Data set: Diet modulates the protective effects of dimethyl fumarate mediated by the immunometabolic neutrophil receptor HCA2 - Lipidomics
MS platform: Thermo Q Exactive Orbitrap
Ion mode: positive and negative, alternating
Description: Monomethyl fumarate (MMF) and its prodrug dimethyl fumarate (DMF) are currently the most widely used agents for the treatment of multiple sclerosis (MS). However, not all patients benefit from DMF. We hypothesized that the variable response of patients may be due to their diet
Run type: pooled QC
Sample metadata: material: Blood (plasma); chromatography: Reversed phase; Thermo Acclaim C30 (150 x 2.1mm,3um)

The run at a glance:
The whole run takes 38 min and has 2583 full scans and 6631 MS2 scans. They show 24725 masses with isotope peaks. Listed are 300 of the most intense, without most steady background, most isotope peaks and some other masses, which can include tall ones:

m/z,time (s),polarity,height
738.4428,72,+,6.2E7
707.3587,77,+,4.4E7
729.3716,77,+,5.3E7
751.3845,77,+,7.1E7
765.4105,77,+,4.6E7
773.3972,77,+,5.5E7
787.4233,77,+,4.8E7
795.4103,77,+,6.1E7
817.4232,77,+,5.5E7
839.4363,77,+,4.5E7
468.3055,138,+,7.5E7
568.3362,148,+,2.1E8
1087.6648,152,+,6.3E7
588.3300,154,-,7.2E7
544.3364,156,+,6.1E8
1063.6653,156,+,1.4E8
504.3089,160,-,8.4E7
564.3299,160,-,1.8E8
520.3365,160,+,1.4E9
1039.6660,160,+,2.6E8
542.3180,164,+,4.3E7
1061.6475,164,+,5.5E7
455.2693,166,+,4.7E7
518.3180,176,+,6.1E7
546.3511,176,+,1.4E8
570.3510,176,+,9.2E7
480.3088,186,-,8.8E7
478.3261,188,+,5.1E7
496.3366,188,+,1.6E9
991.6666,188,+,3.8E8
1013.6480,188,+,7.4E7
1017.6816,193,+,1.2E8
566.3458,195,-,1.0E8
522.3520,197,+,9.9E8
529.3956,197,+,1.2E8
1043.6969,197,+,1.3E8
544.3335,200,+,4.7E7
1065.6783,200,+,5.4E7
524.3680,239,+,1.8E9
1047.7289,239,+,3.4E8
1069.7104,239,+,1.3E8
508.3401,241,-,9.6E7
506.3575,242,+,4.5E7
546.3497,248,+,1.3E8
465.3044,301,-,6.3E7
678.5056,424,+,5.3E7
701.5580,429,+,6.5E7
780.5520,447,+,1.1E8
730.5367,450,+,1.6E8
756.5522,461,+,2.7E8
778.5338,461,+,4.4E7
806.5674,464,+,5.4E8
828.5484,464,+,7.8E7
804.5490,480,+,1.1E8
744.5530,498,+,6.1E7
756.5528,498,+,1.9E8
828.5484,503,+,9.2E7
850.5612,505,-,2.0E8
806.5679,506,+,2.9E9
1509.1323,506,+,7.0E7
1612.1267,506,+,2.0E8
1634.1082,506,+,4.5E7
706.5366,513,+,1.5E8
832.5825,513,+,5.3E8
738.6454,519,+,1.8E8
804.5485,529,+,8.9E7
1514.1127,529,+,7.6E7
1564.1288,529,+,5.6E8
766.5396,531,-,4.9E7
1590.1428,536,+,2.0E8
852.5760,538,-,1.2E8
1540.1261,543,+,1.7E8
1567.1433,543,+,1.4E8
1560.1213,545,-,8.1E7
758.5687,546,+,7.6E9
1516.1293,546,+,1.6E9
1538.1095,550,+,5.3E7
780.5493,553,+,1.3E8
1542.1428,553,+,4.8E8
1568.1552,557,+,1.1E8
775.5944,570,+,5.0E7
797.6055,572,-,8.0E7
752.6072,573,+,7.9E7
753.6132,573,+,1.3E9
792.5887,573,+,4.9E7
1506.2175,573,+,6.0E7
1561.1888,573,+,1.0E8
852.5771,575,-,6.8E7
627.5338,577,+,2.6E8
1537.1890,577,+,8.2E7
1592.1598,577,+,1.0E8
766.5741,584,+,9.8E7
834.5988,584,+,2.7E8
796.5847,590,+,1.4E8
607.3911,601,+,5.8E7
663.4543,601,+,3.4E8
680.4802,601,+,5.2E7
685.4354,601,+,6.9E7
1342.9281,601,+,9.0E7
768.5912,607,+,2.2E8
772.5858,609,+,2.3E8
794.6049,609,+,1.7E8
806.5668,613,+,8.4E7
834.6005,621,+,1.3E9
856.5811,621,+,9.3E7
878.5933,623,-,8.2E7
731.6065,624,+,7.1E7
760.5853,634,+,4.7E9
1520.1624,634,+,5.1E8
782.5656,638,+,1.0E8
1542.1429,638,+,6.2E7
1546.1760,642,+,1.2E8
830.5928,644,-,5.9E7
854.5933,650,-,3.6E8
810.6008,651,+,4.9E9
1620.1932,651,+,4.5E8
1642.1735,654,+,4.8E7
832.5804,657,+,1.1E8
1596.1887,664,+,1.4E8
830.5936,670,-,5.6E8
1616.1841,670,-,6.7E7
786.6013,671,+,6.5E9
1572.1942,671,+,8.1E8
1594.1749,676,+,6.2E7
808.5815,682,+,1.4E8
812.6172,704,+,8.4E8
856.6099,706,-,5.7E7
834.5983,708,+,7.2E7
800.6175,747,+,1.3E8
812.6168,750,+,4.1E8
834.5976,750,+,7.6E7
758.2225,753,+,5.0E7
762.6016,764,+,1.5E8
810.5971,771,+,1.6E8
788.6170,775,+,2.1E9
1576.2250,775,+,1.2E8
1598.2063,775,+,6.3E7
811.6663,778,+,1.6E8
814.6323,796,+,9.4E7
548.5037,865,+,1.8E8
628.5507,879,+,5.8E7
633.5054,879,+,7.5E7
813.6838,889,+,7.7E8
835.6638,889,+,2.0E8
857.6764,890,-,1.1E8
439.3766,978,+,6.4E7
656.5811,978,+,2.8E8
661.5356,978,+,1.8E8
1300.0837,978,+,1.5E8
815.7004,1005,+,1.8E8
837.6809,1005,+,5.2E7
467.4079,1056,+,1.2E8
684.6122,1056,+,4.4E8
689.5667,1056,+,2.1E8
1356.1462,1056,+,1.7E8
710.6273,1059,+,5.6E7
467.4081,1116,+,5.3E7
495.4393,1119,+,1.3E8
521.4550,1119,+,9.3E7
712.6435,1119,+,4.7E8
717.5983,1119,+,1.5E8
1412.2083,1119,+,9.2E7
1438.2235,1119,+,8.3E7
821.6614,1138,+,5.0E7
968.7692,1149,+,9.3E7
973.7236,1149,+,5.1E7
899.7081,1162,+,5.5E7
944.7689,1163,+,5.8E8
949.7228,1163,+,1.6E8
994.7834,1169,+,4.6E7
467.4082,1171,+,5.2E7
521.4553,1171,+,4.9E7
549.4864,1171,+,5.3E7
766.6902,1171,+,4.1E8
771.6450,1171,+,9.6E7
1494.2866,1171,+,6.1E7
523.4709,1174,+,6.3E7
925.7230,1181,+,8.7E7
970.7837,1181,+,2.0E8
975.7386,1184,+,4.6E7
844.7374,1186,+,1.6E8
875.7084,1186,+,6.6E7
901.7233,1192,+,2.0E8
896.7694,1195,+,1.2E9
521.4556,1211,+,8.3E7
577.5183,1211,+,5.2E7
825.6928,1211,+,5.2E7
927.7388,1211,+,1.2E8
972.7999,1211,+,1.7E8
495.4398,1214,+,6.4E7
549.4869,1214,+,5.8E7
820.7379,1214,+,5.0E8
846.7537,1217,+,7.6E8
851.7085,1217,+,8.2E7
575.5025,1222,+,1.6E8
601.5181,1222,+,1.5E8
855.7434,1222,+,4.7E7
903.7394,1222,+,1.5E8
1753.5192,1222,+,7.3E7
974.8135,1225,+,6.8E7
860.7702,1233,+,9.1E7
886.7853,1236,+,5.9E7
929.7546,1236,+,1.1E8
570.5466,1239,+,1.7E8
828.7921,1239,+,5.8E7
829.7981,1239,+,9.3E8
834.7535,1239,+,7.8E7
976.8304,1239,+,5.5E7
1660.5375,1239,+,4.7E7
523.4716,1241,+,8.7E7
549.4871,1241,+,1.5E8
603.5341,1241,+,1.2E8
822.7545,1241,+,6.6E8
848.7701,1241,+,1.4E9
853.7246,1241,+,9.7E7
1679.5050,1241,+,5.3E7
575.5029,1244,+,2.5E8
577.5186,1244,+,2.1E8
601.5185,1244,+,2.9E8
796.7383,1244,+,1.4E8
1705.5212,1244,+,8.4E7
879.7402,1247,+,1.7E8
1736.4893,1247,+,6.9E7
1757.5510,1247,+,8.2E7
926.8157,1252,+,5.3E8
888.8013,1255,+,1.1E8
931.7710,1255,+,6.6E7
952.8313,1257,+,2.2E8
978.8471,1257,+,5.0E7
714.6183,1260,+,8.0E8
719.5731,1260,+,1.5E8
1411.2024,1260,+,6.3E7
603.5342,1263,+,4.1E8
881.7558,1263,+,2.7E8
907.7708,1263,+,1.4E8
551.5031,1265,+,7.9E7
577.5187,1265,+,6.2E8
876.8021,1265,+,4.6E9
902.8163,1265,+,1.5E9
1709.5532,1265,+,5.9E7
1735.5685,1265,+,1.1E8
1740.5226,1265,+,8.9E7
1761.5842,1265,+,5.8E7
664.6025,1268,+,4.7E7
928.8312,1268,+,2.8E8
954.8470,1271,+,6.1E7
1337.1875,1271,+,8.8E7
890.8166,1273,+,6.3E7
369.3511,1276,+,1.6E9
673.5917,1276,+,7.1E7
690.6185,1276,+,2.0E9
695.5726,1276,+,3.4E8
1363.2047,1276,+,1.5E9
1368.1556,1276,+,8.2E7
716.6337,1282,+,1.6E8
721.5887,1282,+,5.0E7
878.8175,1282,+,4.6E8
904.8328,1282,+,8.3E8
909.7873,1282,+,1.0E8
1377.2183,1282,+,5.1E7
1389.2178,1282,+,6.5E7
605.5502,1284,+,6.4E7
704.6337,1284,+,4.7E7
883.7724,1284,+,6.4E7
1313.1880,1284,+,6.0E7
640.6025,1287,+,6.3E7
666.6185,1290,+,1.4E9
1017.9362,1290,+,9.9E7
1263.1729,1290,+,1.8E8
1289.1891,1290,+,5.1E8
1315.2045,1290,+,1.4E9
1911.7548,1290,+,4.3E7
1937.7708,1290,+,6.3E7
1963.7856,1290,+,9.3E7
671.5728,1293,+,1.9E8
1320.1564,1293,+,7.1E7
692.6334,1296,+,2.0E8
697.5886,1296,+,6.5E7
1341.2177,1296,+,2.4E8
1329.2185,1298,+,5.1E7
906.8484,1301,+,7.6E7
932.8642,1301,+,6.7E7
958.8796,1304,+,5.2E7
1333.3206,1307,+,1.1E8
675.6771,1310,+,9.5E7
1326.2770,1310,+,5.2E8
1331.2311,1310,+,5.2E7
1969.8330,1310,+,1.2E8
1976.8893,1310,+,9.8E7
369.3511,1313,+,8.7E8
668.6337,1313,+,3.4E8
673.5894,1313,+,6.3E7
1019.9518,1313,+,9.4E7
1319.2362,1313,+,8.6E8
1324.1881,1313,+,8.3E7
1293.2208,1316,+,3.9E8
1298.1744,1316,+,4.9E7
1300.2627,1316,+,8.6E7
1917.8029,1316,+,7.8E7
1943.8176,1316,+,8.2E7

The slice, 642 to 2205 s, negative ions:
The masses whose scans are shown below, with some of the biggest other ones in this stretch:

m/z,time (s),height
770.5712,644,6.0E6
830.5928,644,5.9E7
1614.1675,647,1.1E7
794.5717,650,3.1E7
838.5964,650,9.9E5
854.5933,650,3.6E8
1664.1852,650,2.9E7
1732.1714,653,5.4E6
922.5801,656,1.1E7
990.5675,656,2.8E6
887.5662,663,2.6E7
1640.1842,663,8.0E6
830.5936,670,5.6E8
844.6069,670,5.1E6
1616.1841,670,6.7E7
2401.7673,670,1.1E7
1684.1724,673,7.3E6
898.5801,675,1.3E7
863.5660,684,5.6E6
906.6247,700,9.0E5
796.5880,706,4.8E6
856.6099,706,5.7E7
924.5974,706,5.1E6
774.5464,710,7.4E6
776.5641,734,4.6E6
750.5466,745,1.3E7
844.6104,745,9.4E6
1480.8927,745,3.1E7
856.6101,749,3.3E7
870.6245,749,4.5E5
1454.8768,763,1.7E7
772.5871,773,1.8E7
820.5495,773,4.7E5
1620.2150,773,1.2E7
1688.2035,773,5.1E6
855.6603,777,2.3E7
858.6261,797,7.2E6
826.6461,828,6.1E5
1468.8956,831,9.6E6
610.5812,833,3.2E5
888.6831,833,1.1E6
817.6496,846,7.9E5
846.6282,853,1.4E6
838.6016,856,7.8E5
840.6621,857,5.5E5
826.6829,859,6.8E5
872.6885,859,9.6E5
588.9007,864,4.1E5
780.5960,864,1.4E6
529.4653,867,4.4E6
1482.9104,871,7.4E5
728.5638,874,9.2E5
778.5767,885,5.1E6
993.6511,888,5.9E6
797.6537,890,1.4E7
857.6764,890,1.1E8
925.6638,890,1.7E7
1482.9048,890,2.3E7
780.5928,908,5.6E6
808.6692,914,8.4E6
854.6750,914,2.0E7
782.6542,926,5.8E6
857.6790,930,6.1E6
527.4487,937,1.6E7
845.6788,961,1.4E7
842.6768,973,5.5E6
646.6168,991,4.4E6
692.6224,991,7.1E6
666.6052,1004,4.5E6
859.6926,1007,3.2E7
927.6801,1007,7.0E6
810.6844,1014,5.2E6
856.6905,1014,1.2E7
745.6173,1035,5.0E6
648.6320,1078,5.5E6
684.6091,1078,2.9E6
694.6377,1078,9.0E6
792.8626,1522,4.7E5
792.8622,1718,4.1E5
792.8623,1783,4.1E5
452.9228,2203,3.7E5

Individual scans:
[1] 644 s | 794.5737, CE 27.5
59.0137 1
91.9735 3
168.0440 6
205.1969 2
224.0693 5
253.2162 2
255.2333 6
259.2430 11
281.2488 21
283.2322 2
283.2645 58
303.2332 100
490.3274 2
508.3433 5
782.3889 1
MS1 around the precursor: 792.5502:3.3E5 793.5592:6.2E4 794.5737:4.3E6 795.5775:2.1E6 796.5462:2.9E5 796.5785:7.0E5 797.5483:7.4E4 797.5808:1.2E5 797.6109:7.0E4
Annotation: Likely formula C45H82NO8P ([M-H]-, ion C45H81NO8P-). Estimated probability 0.97.

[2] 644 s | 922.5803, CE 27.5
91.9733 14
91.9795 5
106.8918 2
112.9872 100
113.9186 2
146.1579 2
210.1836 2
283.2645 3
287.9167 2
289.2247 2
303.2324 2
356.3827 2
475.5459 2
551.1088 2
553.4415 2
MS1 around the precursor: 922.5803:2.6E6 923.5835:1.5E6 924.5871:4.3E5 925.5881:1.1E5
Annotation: Likely the lipid PS 42:6 (C48H82NO10P, [M+CH3COO]-). A better scan would help confirm this. Estimated probability 0.73.

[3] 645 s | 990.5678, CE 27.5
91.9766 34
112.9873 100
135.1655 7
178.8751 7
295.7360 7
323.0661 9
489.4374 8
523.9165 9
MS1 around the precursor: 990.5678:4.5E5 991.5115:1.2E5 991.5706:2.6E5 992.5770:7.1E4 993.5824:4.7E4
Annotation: Best ion formula, uncertain: C51H86NNaO14P-. This ion alone may not settle the call. Estimated probability 0.77.

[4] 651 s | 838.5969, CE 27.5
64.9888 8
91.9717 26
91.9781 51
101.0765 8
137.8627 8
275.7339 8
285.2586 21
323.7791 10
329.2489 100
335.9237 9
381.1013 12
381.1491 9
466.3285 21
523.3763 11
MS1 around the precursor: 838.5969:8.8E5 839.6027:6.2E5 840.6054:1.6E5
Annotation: Fragment formulas: 523.3763 C27H56O7P-, 466.3285 C23H49NO6P-, 329.2489 C22H33O2-, 285.2586 C21H33-. Tentatively the lipid PC O-38:5 (C46H84NO7P, [M+HCOO]-). Estimated probability 0.56.

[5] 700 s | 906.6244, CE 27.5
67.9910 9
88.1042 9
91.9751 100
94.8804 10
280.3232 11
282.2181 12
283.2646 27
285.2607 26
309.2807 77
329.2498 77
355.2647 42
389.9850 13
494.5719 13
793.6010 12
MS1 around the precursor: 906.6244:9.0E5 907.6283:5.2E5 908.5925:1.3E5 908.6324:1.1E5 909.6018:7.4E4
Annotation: Ion formula C51H89NO10P-; adduct and structure open. Estimated probability 0.97.

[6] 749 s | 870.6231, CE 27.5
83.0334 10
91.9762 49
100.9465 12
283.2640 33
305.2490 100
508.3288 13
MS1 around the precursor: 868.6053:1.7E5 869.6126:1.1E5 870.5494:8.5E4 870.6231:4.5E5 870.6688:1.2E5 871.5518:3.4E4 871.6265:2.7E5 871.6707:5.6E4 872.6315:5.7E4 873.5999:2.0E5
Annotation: Likely formula C47H88NO8P ([M+HCOO]-, ion C48H89NO10P-). Estimated probability 0.98. Likely class: Glycerophospholipids.

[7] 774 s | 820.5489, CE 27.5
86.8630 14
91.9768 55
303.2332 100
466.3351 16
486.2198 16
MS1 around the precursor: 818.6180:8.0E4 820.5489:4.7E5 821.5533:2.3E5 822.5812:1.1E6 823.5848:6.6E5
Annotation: Best ion formula, uncertain: C46H79NO9P-. Estimated probability 0.64. Likely class: Glycerophospholipids.

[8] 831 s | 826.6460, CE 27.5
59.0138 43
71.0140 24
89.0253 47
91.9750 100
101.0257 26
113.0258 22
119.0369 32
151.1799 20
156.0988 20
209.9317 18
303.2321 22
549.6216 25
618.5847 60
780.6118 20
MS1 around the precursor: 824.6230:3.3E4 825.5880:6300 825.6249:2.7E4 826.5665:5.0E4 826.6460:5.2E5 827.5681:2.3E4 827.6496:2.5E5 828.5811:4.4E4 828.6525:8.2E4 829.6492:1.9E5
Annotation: Best ion formula, uncertain: C47H88NO10-. This ion alone may not settle the call. Estimated probability 0.52.

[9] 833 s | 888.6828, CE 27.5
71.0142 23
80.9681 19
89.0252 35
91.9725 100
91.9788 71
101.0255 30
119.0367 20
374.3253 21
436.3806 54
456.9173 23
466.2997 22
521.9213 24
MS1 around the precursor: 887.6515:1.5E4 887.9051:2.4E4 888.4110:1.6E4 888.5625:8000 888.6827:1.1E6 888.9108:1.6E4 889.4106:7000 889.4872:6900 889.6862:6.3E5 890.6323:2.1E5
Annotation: Small ions: 101.0255 C4H5O3-, 89.0252 C3H5O3-, 71.0142 C3H3O2-. Possible markers: 89.0252 (lactate).

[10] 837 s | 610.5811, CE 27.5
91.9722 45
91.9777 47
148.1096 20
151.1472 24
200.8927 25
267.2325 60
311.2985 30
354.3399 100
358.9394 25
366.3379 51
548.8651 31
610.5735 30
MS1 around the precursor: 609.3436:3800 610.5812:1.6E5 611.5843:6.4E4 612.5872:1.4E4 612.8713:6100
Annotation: Tentatively the lipid Cer 38:0;O3 (C38H77NO4, [M-H]-). This ion alone may not settle the call. Estimated probability 0.53.

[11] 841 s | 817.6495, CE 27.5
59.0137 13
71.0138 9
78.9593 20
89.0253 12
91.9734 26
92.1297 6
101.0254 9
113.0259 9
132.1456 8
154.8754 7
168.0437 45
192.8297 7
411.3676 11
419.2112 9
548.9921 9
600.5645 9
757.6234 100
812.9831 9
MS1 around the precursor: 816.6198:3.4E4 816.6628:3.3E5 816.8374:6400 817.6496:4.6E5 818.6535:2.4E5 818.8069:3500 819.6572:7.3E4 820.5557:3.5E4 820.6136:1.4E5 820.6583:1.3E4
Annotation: Likely the lipid SM 39:1;O2 (C44H89N2O6P, [M+HCOO]-). Estimated probability 0.86.

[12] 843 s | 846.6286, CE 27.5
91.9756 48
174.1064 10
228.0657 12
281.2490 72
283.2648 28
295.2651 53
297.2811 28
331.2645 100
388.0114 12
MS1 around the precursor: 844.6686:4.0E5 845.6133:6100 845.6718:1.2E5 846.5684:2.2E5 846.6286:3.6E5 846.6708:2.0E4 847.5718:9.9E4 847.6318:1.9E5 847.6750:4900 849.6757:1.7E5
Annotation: Likely formula C45H88NO8P ([M+HCOO]-, ion C46H89NO10P-). Estimated probability 0.75. Likely class: Glycerophospholipids. A better scan would help confirm this.

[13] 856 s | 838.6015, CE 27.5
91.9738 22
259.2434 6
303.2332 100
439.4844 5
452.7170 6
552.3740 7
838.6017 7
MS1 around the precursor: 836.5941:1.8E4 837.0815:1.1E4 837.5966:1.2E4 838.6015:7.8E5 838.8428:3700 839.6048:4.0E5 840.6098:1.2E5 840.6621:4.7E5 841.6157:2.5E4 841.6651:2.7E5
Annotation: Likely formula C46H84NO7P ([M+HCOO]-, ion C47H85NO9P-). Estimated probability 0.72. Likely class: Glycerophospholipids.

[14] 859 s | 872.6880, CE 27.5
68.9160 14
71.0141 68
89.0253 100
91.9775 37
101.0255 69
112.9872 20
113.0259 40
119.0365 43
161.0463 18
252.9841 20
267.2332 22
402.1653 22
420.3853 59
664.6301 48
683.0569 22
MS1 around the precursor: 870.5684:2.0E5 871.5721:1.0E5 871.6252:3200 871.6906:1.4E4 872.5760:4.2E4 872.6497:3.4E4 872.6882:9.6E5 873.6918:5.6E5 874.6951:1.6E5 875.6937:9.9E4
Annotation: Best ion formula, uncertain: C49H94NO11-. Estimated probability 0.75.

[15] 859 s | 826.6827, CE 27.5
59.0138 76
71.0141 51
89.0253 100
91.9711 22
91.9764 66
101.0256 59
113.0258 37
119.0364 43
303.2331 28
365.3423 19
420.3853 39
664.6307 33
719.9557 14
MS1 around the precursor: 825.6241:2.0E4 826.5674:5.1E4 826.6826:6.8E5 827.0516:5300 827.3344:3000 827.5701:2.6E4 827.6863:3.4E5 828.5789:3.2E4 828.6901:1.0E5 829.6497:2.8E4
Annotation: Tentatively the lipid HexCer 42:1;O3 (C48H93NO9, [M-H]-). This ion alone may not settle the call. Estimated probability 0.56.

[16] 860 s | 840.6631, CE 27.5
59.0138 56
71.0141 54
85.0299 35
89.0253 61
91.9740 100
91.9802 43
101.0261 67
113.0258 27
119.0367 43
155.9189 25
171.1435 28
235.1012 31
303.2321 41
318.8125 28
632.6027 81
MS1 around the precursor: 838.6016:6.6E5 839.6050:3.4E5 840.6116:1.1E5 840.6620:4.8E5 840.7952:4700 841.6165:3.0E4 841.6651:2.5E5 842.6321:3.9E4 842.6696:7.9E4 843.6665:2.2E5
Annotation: Best ion formula, uncertain: C48H90NO10-. Estimated probability 0.65.

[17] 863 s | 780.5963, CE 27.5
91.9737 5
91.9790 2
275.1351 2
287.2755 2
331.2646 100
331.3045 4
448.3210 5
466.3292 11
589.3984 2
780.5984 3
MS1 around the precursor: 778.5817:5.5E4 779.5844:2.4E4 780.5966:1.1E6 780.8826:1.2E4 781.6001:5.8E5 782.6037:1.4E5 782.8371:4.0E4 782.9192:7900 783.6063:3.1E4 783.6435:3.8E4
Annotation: Likely the lipid PE O-40:4 (C45H84NO7P, [M-H]-). Estimated probability 0.80.

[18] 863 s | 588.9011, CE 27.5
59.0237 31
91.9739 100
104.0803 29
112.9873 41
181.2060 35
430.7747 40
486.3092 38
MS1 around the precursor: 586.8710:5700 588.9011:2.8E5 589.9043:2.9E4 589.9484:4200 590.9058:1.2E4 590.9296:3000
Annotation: Likely inorganic or metal-containing ion. A better scan would help confirm this. Estimated probability 0.78.

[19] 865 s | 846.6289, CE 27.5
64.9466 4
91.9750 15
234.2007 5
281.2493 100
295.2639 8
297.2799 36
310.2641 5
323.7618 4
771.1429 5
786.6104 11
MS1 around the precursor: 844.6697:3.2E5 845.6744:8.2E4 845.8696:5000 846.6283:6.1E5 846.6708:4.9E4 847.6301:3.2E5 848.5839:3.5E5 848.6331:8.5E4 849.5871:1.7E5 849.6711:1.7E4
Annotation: Likely formula C45H88NO8P ([M+HCOO]-, ion C46H89NO10P-). A better scan would help confirm this. Estimated probability 0.71.

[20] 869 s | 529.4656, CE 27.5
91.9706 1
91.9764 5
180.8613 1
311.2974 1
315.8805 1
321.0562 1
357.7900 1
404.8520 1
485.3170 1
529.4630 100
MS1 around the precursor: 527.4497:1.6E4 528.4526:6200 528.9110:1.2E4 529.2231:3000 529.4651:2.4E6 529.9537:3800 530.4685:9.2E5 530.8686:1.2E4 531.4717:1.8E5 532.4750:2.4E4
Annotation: Best ion formula, uncertain: C35H61O3-. A better scan would help confirm this.

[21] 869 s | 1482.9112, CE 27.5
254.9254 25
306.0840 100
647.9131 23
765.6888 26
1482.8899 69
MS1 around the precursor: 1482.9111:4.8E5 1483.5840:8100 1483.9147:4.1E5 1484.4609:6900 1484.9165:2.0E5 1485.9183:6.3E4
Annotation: Best ion formula, uncertain: C73H132N3O27-. Estimated probability 0.71. Likely class: Sphingolipids. A better scan would help confirm this.
Chance of each structure for C73H133N3O27 [M-H]-:
  CCCCCCCCCCCCCC=CC(O)C(COC1OC(CO)C(OC2OC(CO)C(OC3OC(CO)C(O)C(O)C3NC(C)=O)C(OC3(C(=O)O)CC(O)C(NC(=O)CO)C(C(O)C(O)CO)O3)C2O)C(O)C1O)NC(=O)CCCCCCCCCCCCCCCCCCCCCCC 0.14
  GM2 t18:0/24:1, CCCCCCCCC=CCCCCCCCCCCCCCC(=O)NC(COC1OC(CO)C(OC2OC(CO)C(OC3OC(CO)C(O)C(O)C3NC(C)=O)C(OC3(C(=O)O)CC(O)C(NC(C)=O)C(C(O)C(O)CO)O3)C2O)C(O)C1O)C(O)C(O)CCCCCCCCCCCCCC 0.03
  none of these 0.83

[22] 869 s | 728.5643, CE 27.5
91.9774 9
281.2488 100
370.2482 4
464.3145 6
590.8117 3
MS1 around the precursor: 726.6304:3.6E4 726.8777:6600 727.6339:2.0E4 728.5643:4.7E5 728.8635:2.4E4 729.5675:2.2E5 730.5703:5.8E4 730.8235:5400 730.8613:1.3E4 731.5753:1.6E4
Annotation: Best ion formula, uncertain: C41H79NO7P-. A better scan would help confirm this. Estimated probability 0.70.

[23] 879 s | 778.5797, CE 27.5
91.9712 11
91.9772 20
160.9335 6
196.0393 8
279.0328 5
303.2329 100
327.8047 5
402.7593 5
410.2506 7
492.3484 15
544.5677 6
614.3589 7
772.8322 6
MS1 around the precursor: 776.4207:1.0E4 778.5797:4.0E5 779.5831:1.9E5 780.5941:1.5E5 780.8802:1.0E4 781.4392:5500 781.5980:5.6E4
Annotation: Likely formula C45H82NO7P ([M-H]-, ion C45H81NO7P-). Estimated probability 0.92. Likely class: Glycerophospholipids. A better scan would help confirm this.

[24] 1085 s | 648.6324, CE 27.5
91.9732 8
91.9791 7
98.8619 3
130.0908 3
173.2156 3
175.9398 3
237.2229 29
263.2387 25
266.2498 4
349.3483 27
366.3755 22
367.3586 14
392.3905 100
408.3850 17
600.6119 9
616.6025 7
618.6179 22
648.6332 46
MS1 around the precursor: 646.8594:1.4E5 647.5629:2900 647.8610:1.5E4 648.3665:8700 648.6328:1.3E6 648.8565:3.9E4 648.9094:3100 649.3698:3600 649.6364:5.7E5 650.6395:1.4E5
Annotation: Level 3: C42H83NO3 | [M-H]- | Cer 42:1;O2 or isomer.

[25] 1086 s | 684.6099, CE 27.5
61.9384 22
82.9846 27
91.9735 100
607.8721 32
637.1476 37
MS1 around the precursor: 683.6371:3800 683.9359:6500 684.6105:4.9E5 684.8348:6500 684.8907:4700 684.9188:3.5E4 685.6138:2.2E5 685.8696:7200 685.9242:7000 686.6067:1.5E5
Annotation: Elutes with scan 24, and the two masses fit one molecule, C42H83NO3, as [M-H]- there and [M+Cl]- here. Without that clue: Likely inorganic or metal-containing ion. Estimated probability 0.65.

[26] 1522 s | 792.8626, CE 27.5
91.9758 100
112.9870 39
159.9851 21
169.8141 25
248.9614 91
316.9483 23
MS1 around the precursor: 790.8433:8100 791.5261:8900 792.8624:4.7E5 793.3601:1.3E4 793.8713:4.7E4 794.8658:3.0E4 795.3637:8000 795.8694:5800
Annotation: Likely salt cluster ion: C12H12O24Na11-. Estimated probability 0.64.

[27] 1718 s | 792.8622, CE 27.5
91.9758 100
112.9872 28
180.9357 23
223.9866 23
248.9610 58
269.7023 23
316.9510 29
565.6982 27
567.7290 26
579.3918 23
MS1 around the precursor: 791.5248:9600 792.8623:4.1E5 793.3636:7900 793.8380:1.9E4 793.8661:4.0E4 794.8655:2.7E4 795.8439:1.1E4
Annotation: Likely salt cluster ion: C12H12O24Na11-. Estimated probability 0.64.

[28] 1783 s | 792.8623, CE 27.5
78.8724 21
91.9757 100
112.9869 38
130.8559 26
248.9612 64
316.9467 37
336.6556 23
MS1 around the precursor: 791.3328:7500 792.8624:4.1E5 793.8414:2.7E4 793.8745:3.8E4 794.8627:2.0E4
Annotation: Likely salt cluster ion: C12H12O24Na11-. Estimated probability 0.64.

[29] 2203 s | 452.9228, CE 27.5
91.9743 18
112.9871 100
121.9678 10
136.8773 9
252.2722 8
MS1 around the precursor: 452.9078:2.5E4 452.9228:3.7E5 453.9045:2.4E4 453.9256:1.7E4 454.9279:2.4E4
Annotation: Likely inorganic or metal-containing ion. Estimated probability 0.65.

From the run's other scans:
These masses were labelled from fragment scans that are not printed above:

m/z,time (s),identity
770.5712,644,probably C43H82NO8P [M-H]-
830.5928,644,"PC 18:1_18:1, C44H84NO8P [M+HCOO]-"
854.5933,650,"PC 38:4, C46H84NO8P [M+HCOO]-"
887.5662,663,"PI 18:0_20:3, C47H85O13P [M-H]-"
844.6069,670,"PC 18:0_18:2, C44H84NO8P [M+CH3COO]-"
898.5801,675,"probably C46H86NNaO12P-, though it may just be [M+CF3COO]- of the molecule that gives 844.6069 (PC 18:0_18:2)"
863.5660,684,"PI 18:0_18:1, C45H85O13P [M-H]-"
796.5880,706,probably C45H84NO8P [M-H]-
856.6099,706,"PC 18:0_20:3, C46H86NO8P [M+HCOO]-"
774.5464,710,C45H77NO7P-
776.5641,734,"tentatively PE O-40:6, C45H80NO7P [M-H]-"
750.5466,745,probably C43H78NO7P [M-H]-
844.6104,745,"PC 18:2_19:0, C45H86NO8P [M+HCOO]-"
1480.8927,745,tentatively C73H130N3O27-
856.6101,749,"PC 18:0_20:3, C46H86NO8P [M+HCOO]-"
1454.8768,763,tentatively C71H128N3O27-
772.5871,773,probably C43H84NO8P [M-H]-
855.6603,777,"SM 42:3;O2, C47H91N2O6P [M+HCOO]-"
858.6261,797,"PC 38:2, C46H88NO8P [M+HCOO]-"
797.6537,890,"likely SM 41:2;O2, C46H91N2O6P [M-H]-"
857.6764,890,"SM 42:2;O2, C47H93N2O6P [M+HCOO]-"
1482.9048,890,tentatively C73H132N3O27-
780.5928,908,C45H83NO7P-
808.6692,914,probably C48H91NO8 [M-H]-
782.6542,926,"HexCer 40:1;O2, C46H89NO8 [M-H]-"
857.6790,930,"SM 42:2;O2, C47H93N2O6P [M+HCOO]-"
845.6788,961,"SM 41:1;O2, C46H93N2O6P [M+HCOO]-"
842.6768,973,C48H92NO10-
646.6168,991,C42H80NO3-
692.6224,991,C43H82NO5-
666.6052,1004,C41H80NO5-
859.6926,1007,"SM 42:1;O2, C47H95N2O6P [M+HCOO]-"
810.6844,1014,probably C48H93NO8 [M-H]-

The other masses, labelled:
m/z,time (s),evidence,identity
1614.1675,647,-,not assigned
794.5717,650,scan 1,probably C45H82NO8P [M-H]-
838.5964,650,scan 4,"tentatively PC O-38:5, C46H84NO7P [M+HCOO]-"
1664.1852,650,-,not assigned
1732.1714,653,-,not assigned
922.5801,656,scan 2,"likely PS 42:6, C48H82NO10P [M+CH3COO]-"
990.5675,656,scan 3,tentatively C51H86NNaO14P-
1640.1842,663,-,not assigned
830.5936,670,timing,probably [M+HCOO]- of the molecule that gives 844.6069 (PC 18:0_18:2)
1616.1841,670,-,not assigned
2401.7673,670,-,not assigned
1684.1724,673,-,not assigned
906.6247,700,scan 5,C51H89NO10P-
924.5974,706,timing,probably [M+HCOO+HCOONa]- of the molecule that gives 856.6099 (PC 18:0_20:3)
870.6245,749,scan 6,probably C47H88NO8P [M+HCOO]-
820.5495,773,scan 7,tentatively C46H79NO9P-
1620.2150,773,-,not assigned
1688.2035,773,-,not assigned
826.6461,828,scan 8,tentatively C47H88NO10-
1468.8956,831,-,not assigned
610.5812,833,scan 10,"tentatively Cer 38:0;O3, C38H77NO4 [M-H]-"
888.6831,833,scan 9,not assigned
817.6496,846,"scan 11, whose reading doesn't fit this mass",not assigned
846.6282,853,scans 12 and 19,probably C45H88NO8P [M+HCOO]-
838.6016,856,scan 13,probably C46H84NO7P [M+HCOO]-
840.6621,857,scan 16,tentatively C48H90NO10-
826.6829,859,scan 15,"tentatively HexCer 42:1;O3, C48H93NO9 [M-H]-"
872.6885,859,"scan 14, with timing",probably [M+HCOO]- of the molecule that gives 826.6829 (tentatively HexCer 42:1;O3)
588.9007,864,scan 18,probably an inorganic or metal-containing ion
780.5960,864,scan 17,"likely PE O-40:4, C45H84NO7P [M-H]-"
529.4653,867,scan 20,tentatively C35H61O3-
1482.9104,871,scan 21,tentatively C73H132N3O27-
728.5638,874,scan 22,tentatively C41H79NO7P-
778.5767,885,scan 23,probably C45H82NO7P [M-H]-
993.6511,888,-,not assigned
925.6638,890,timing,probably [M+HCOO+HCOONa]- of the molecule that gives 857.6764 (SM 42:2;O2)
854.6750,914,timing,probably [M+HCOO]- of the molecule that gives 808.6692 (C48H91NO8)
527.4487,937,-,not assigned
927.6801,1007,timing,probably [M+HCOO+HCOONa]- of the molecule that gives 859.6926 (SM 42:1;O2)
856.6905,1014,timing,probably [M+HCOO]- of the molecule that gives 810.6844 (C48H93NO8)
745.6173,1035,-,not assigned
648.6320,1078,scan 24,"tentatively Cer 42:1;O2 or an isomer, C42H83NO3 [M-H]-"
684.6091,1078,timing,probably [M+Cl]- of the molecule that gives 648.6320 (tentatively Cer 42:1;O2 or an isomer)
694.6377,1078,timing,probably [M+HCOO]- of the molecule that gives 648.6320 (tentatively Cer 42:1;O2 or an isomer)
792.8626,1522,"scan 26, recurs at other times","probably a salt cluster ion (perhaps background, or a peak's tail)"
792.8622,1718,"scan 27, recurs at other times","probably a salt cluster ion (perhaps background, or a peak's tail)"
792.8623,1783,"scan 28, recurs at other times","probably a salt cluster ion (perhaps background, or a peak's tail)"
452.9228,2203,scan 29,probably an inorganic or metal-containing ion

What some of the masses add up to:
- At 670 s, 2 masses probably come from one molecule, PC 18:0_18:2 (C44H84NO8P): 844.6069 [M+CH3COO]- and 830.5936 [M+HCOO]-.
- At 706 s, 2 masses probably come from one molecule, PC 18:0_20:3 (C46H86NO8P): 856.6099 [M+HCOO]- and 924.5974 [M+HCOO+HCOONa]-.
- At 859 s, 2 masses probably come from one molecule, tentatively HexCer 42:1;O3 (C48H93NO9): 826.6829 [M-H]- and 872.6885 [M+HCOO]-.
- At 890 s, 2 masses probably come from one molecule, SM 42:2;O2 (C47H93N2O6P): 857.6764 [M+HCOO]- and 925.6638 [M+HCOO+HCOONa]-.
- At 914 s, 2 masses probably come from one molecule, C48H91NO8: 808.6692 [M-H]- and 854.6750 [M+HCOO]-.
- At 1007 s, 2 masses probably come from one molecule, SM 42:1;O2 (C47H95N2O6P): 859.6926 [M+HCOO]- and 927.6801 [M+HCOO+HCOONa]-.
- At 1014 s, 2 masses probably come from one molecule, C48H93NO8: 810.6844 [M-H]- and 856.6905 [M+HCOO]-.
- At 1078 s, 3 masses probably come from one molecule, tentatively Cer 42:1;O2 or an isomer (C42H83NO3): 648.6320 [M-H]-, 694.6377 [M+HCOO]- and 684.6091 [M+Cl]-.